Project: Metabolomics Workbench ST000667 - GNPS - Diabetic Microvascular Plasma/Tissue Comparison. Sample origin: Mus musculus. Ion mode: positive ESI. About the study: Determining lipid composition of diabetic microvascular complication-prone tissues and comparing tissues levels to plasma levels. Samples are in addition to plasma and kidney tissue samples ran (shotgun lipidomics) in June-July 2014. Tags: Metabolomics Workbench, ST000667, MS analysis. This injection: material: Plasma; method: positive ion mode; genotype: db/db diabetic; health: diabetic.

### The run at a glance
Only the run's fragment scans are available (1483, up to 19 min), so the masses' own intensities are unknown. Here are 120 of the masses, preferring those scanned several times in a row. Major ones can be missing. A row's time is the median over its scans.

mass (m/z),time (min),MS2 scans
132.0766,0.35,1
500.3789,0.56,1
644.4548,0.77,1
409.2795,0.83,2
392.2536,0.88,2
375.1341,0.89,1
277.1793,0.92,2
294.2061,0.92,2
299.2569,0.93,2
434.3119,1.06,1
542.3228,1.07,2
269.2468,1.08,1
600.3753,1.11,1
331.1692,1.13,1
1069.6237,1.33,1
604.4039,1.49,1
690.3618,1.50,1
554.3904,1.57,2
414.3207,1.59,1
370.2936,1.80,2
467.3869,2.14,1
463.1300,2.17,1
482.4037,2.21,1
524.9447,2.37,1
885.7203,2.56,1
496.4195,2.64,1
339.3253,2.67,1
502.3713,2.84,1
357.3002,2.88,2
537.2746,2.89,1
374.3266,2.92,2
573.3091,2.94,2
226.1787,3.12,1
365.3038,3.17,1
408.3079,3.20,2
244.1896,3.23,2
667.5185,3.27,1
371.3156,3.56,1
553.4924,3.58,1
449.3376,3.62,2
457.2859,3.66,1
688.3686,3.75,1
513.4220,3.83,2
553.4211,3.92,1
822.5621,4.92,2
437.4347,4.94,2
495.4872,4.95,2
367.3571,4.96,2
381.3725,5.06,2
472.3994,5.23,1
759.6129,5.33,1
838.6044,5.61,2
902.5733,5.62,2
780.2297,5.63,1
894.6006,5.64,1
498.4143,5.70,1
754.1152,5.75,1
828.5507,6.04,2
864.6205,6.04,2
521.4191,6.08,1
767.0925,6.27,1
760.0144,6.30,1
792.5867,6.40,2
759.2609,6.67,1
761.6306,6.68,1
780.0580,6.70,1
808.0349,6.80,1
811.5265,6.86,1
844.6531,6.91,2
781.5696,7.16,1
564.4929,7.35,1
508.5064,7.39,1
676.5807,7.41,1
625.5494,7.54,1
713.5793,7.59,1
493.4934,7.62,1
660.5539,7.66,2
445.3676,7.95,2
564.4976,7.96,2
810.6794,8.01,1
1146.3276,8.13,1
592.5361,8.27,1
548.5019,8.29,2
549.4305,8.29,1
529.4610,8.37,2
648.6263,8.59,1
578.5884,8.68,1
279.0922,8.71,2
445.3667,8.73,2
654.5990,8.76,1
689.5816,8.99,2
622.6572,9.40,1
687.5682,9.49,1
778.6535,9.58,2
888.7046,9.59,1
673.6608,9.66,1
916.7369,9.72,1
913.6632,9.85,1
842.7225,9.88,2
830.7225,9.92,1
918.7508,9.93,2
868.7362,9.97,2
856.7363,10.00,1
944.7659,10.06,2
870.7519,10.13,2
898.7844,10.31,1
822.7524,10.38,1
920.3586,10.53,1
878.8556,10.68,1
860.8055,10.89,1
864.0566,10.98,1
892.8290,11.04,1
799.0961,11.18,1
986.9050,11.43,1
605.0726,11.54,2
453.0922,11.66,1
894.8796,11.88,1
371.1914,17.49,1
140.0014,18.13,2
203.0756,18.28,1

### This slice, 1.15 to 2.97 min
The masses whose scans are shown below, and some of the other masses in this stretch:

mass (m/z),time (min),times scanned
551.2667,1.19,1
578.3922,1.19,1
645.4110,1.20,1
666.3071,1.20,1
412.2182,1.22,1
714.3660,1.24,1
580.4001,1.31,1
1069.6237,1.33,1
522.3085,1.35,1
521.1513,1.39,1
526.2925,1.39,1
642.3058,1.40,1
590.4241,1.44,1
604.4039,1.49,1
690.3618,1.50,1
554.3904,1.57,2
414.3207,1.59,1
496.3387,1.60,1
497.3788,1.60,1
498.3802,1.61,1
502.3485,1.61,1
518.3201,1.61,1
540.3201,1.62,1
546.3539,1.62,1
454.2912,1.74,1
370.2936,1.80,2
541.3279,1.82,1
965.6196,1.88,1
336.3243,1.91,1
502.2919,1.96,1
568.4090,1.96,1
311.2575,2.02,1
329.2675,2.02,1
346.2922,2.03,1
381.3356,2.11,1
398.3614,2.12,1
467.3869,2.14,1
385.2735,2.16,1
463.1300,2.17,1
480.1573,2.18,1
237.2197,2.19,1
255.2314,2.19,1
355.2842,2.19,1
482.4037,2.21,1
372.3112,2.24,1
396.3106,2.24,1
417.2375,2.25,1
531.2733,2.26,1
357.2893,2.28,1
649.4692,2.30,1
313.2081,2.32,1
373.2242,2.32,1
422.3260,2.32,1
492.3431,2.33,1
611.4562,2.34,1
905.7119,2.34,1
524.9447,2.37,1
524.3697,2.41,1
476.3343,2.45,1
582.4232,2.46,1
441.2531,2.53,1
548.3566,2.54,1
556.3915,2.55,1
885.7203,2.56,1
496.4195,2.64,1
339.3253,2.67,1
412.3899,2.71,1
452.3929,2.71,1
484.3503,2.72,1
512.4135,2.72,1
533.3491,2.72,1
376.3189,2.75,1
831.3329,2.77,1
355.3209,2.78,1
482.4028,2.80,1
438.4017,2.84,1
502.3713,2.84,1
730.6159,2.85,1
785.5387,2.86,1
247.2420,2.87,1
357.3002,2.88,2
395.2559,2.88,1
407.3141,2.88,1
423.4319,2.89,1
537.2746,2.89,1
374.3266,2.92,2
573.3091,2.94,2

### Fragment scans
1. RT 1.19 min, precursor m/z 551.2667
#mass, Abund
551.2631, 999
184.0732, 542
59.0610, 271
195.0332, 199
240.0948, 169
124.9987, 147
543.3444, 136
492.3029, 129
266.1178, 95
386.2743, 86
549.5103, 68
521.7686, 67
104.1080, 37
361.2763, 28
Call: Low-mass fragments fit 104.1080 C5H14NO+, 59.0610 C2H7N2+.

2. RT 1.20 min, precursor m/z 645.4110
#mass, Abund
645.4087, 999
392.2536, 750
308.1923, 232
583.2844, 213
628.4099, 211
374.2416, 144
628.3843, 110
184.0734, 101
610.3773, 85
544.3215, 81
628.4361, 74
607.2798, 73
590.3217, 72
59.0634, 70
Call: Neutral losses: NH3 to 628.3843, H2O + NH3 to 610.3773.

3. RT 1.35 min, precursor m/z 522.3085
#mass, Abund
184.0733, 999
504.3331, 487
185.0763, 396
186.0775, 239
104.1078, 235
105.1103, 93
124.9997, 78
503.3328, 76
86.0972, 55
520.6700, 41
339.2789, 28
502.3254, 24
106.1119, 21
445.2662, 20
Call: Low-mass fragments fit 104.1078 C5H14NO+, 86.0972 C5H12N+. Possible markers: 104.1078 (choline).

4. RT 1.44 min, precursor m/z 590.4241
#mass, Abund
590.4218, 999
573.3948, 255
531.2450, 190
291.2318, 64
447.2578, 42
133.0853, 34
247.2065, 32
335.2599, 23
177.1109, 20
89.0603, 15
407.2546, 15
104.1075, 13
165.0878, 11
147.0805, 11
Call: Low-mass fragments fit 104.1075 C5H14NO+, 89.0603 C4H9O2+.

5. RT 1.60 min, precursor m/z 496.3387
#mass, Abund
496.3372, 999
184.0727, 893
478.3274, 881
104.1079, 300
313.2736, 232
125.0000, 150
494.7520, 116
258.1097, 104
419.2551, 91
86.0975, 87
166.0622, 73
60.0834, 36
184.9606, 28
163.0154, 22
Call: Assigned ions: 478.3274 C24H49NO6P+, 184.0727 C5H15NO4P+, 104.1079 C5H14NO+. Level 3: LPC 16:0 | C24H50NO7P | [M+H]+. The spectrum gives chain length, not branching or attachment site.

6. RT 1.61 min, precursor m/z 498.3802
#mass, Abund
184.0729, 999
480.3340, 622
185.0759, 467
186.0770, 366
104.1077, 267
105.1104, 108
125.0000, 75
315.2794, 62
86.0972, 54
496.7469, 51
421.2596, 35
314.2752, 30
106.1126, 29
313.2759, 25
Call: Low-mass fragments fit 104.1077 C5H14NO+, 86.0972 C5H12N+. Possible markers: 104.1077 (choline).

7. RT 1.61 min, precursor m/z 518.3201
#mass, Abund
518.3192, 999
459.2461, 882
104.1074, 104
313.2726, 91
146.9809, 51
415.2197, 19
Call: Comes out with scan 5, and the two masses fit one molecule, C24H50NO7P, as [M+H]+ there and [M+Na]+ here. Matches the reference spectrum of LPC 16:0: C24H50NO7P, ion [M+Na]+. Branching and the place of the chain on the backbone are not determined. (lysophosphatidylcholine)

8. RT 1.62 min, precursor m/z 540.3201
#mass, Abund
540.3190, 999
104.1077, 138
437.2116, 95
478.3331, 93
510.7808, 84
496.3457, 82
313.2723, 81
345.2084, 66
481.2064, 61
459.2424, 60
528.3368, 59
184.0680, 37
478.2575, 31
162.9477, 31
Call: Low-mass fragments fit 104.1077 C5H14NO+. Possible markers: 104.1077 (choline).

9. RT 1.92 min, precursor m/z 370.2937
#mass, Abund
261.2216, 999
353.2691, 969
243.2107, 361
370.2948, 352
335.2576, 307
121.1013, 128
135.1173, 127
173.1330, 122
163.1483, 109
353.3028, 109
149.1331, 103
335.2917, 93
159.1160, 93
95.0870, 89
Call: Neutral losses: NH3 to 353.2691, H2O + NH3 to 335.2576. Ion C21H40NO4+, likely [M+NH4]+ of C21H36O4; structure open. Estimated probability 0.98.

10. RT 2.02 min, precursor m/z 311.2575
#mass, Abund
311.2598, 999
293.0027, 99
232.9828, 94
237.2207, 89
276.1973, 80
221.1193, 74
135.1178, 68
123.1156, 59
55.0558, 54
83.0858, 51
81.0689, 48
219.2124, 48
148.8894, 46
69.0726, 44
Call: Assigned ions: 237.2207 C16H29O+, 135.1178 C10H15+, 83.0858 C6H11+. Ion formula C19H35O3+; adduct and structure open.

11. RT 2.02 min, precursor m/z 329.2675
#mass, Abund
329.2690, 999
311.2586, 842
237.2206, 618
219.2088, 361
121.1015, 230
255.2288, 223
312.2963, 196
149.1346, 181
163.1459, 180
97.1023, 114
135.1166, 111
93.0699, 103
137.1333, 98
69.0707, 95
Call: Fragment formulas: 311.2586 C19H35O3+, 237.2206 C16H29O+, 135.1166 C10H15+, 121.1015 C9H13+. Ion C19H37O4+, likely [M+H]+ of C19H36O4; structure open. Estimated probability 0.97.

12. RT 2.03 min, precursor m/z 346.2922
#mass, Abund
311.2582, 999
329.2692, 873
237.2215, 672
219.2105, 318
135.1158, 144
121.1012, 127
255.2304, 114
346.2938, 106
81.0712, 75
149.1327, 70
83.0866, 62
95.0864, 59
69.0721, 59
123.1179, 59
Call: Elutes with scan 11, and together they fit one molecule, C19H36O4, as [M+H]+ there and [M+NH4]+ here. The ion is then C19H40NO4+.

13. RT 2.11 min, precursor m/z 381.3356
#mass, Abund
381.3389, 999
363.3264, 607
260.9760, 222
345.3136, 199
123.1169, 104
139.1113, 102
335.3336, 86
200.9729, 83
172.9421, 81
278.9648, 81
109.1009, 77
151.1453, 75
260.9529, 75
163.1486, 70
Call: Peaks explained: 363.3264 C24H43O2+, 345.3136 C24H41O+, 163.1486 C12H19+, 139.1113 C9H15O+, 123.1169 C9H15+, 109.1009 C8H13+. Ion formula C24H45O3+; adduct and structure open. Estimated probability 0.97.

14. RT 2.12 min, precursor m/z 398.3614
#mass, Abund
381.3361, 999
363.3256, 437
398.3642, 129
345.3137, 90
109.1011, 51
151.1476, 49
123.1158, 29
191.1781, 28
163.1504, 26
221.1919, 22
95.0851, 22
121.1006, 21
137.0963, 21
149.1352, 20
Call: Ion C24H48NO3+, likely [M+NH4]+ of C24H44O3; structure open. Estimated probability 0.97.
Chance of each structure for C24H44O3 [M+NH4]+: O=C1CCCCCCCCCCCCCCCCCCC(=O)OCCCC1 (in silico) 0.07; other 0.93

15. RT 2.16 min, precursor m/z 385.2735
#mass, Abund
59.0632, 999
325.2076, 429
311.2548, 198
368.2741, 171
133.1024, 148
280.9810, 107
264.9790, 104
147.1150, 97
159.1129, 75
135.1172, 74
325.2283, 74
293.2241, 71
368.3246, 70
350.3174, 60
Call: Best ion formula, uncertain: C25H37O3+. This ion alone may not settle the call.

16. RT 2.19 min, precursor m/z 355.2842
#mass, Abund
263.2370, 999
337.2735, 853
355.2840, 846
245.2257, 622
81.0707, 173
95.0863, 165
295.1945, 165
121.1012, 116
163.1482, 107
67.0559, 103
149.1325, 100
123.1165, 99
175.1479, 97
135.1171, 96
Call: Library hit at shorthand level: MG 18:2 | C21H38O4 | [M+H]+. The chain is known only by its carbons and double bonds.

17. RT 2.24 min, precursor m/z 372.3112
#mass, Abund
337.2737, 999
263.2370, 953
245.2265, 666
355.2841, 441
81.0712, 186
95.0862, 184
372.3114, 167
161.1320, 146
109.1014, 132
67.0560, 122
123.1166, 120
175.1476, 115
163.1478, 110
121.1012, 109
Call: Comes out with scan 16, and the two masses fit one molecule, C21H38O4, as [M+H]+ there and [M+NH4]+ here. C21H38O4, [M+NH4]+: MG 18:2 or an isomer (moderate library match).

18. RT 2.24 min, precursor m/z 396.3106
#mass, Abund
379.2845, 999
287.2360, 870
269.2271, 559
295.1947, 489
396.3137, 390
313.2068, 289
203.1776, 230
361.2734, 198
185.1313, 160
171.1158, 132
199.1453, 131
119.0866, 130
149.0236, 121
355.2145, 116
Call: Neutral losses: NH3 to 379.2845, H2O + NH3 to 361.2734. Tentatively the lipid MG 20:4 (C23H38O4, [M+NH4]+). Estimated probability 0.65.

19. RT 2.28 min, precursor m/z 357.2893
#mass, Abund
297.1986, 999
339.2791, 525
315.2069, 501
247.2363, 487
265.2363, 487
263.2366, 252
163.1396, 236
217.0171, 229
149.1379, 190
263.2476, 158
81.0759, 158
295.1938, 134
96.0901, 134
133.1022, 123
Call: Neutral losses: H2O to 339.2791. Low-mass fragments fit 133.1022 C10H13+.

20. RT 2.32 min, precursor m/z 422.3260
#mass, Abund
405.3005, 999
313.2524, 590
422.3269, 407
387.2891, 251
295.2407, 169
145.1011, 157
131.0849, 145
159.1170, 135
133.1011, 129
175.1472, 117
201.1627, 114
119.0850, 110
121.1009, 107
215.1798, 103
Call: Peaks explained: 405.3005 C25H41O4+, 387.2891 C25H39O3+, 313.2524 C22H33O+, 295.2407 C22H31+. Ion formula C25H44NO4+; adduct and structure open. Estimated probability 1.00.

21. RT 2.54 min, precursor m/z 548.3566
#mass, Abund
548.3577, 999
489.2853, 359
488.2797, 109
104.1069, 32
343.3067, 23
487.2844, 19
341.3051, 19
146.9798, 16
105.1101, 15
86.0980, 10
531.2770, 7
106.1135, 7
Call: Neutral losses: C3H9N to 489.2853. Tentatively the lipid LPC 18:0 or its isomer PC O-18:0 (C26H54NO7P, [M+Na]+). What was isolated is the M+2 isotope of that ion. Estimated probability 0.51.

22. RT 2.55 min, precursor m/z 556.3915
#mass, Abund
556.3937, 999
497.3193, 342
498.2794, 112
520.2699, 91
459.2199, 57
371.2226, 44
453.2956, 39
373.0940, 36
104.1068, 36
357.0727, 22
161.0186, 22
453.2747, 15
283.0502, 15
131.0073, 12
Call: Neutral losses: C3H9N to 497.3193. Low-mass fragments fit 104.1068 C5H14NO+.

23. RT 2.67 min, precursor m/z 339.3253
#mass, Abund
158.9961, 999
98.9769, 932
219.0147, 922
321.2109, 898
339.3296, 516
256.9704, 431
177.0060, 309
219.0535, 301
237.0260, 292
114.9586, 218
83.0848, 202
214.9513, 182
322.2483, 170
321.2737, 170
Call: Low-mass fragments fit 83.0848 C6H11+.

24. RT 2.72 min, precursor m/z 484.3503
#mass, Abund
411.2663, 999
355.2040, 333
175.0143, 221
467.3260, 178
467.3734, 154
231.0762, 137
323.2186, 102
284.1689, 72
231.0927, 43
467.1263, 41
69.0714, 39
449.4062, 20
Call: Neutral losses: NH3 to 467.3260. Tentative formulas, best first: C29H46N3O3+, score 0.52.

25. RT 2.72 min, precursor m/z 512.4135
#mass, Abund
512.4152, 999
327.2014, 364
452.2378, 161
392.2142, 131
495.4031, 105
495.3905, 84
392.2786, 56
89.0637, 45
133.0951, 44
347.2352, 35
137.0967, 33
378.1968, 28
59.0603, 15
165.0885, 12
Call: Neutral losses: NH3 to 495.3905. Best ion formula, uncertain: C26H58NO8+. This spectrum alone may not be enough to confirm it.

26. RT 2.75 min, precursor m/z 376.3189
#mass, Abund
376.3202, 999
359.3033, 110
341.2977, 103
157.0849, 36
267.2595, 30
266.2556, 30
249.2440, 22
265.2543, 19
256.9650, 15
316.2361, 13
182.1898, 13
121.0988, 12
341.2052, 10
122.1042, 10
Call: Best ion formula, uncertain: C22H43NNaO2+. This ion alone may not settle the call.

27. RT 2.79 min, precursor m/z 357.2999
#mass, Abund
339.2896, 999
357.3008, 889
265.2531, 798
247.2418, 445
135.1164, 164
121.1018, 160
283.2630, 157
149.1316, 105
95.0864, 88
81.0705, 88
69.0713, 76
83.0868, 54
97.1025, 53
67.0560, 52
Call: MG 18:1, C21H40O4, [M+H]+ (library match). (monoacylglycerol)

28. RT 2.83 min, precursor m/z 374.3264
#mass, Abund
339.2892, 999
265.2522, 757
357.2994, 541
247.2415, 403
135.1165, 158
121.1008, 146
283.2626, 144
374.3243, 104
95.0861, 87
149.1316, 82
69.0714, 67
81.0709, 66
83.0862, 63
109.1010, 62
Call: Elutes with scan 27, and the two masses fit one molecule, C21H40O4, as [M+H]+ there and [M+NH4]+ here. So this ion is probably C21H44NO4+.

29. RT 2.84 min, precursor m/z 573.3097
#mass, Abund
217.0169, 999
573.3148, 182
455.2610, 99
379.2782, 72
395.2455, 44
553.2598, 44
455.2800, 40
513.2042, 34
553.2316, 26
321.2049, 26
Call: Tentative formulas, best first: C29H51O7P2+, score 0.10.

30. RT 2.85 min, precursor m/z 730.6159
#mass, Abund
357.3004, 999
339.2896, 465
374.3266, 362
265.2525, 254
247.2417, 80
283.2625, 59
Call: Appears at about the same time as scan 27, and together they fit one molecule, C21H40O4, as [M+H]+ there and [2M+NH4]+ here. Likely the lipid MG 18:1 (C21H40O4, [2M+NH4]+). This ion alone may not settle the call. Estimated probability 0.84.

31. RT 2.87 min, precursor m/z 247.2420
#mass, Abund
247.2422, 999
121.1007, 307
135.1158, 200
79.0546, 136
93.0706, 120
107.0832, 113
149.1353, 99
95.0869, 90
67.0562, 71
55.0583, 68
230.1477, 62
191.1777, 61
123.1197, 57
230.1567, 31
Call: Best ion formula, uncertain: C18H31+. Possibly formed in the source. Estimated probability 0.83.

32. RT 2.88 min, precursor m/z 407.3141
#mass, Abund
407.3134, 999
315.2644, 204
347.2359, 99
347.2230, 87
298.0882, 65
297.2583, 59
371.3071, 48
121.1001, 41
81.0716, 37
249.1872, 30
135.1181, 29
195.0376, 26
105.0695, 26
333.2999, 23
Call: Best ion formula, uncertain: C25H43O4+.

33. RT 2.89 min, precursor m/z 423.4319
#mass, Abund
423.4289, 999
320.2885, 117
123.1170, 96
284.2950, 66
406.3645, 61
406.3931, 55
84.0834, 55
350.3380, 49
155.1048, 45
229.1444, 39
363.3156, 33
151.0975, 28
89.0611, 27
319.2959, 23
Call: Low-mass fragments fit 123.1170 C9H15+.

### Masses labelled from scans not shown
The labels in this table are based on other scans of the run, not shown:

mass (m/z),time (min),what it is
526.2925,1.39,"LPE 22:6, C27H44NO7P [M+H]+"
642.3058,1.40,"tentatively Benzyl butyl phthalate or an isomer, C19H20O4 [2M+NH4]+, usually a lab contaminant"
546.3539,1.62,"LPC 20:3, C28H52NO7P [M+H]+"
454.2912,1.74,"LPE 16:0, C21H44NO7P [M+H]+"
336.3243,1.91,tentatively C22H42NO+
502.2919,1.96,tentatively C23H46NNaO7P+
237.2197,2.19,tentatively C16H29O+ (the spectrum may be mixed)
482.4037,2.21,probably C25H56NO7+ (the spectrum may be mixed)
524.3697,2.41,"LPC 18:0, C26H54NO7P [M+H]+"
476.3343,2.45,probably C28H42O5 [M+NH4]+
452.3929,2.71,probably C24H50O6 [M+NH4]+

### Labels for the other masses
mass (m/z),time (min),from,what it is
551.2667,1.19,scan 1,unknown
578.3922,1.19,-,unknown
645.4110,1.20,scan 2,unknown
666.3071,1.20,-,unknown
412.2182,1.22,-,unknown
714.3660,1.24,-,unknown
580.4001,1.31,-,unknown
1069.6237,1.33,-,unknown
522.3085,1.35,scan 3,unknown
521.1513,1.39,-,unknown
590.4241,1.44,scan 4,unknown
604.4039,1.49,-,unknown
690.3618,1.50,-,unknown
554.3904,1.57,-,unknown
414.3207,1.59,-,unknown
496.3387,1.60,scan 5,"LPC 16:0, C24H50NO7P [M+H]+"
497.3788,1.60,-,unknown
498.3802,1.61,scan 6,unknown
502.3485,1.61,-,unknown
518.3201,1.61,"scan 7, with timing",probably [M+Na]+ of the molecule that gives 496.3387 (LPC 16:0)
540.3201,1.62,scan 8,unknown
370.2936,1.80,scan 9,probably C21H36O4 [M+NH4]+
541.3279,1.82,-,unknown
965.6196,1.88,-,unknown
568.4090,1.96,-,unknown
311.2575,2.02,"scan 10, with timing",probably [M+H-H2O]+ of the molecule that gives 329.2675 (C19H36O4)
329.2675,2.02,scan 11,probably C19H36O4 [M+H]+
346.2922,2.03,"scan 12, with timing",probably [M+NH4]+ of the molecule that gives 329.2675 (C19H36O4)
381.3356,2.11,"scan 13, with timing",probably [M+H]+ of the molecule that gives 398.3614 (C24H44O3)
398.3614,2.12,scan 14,probably C24H44O3 [M+NH4]+
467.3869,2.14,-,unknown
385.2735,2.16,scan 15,tentatively C25H37O3+
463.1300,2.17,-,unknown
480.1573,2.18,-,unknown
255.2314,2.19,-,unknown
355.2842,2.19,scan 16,"putatively MG 18:2, C21H38O4 [M+H]+"
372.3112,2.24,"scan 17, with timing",probably [M+NH4]+ of the molecule that gives 355.2842 (putatively MG 18:2)
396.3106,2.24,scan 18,"tentatively MG 20:4, C23H38O4 [M+NH4]+"
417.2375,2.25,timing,probably [M+K]+ of the molecule that gives 396.3106 (tentatively MG 20:4)
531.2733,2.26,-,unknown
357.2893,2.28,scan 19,unknown
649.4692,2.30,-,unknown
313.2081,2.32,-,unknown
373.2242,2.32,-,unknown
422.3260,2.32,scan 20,C25H44NO4+
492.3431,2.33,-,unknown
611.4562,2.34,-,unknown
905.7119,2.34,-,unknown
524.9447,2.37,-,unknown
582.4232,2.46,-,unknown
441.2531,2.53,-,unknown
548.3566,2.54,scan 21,perhaps an isotope peak of C26H54NNaO7P+
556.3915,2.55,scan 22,unknown
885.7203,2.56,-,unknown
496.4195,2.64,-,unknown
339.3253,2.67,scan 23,unknown
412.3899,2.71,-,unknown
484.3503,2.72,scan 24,unknown
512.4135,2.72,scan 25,tentatively C26H58NO8+
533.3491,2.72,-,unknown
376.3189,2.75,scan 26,tentatively C22H43NNaO2+
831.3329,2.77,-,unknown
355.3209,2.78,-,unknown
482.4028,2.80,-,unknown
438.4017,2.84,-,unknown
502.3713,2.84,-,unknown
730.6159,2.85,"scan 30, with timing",probably [2M+NH4]+ of the molecule that gives 357.3002 (putatively MG 18:1)
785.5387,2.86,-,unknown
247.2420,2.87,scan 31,tentatively C18H31+
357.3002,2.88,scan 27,"putatively MG 18:1, C21H40O4 [M+H]+"
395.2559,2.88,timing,probably [M+K]+ of the molecule that gives 357.3002 (putatively MG 18:1)
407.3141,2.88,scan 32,tentatively C25H43O4+
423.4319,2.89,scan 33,unknown
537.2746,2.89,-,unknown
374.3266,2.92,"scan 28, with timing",probably [M+NH4]+ of the molecule that gives 357.3002 (putatively MG 18:1)
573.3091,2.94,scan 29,unknown

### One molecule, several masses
- At 1.60 min, 2 masses probably come from one molecule, LPC 16:0 (C24H50NO7P): 496.3387 [M+H]+ and 518.3201 [M+Na]+.
- At 2.02 min, 3 masses probably come from one molecule, C19H36O4: 329.2675 [M+H]+, 346.2922 [M+NH4]+ and 311.2575 [M+H-H2O]+.
- At 2.12 min, 2 masses probably come from one molecule, C24H44O3: 398.3614 [M+NH4]+ and 381.3356 [M+H]+.
- At 2.19 min, 2 masses probably come from one molecule, putatively MG 18:2 (C21H38O4): 355.2842 [M+H]+ and 372.3112 [M+NH4]+.
- At 2.24 min, 2 masses probably come from one molecule, tentatively MG 20:4 (C23H38O4): 396.3106 [M+NH4]+ and 417.2375 [M+K]+.
- At 2.88 min, 4 masses probably come from one molecule, putatively MG 18:1 (C21H40O4): 357.3002 [M+H]+, 374.3266 [M+NH4]+, 395.2559 [M+K]+ and 730.6159 [2M+NH4]+.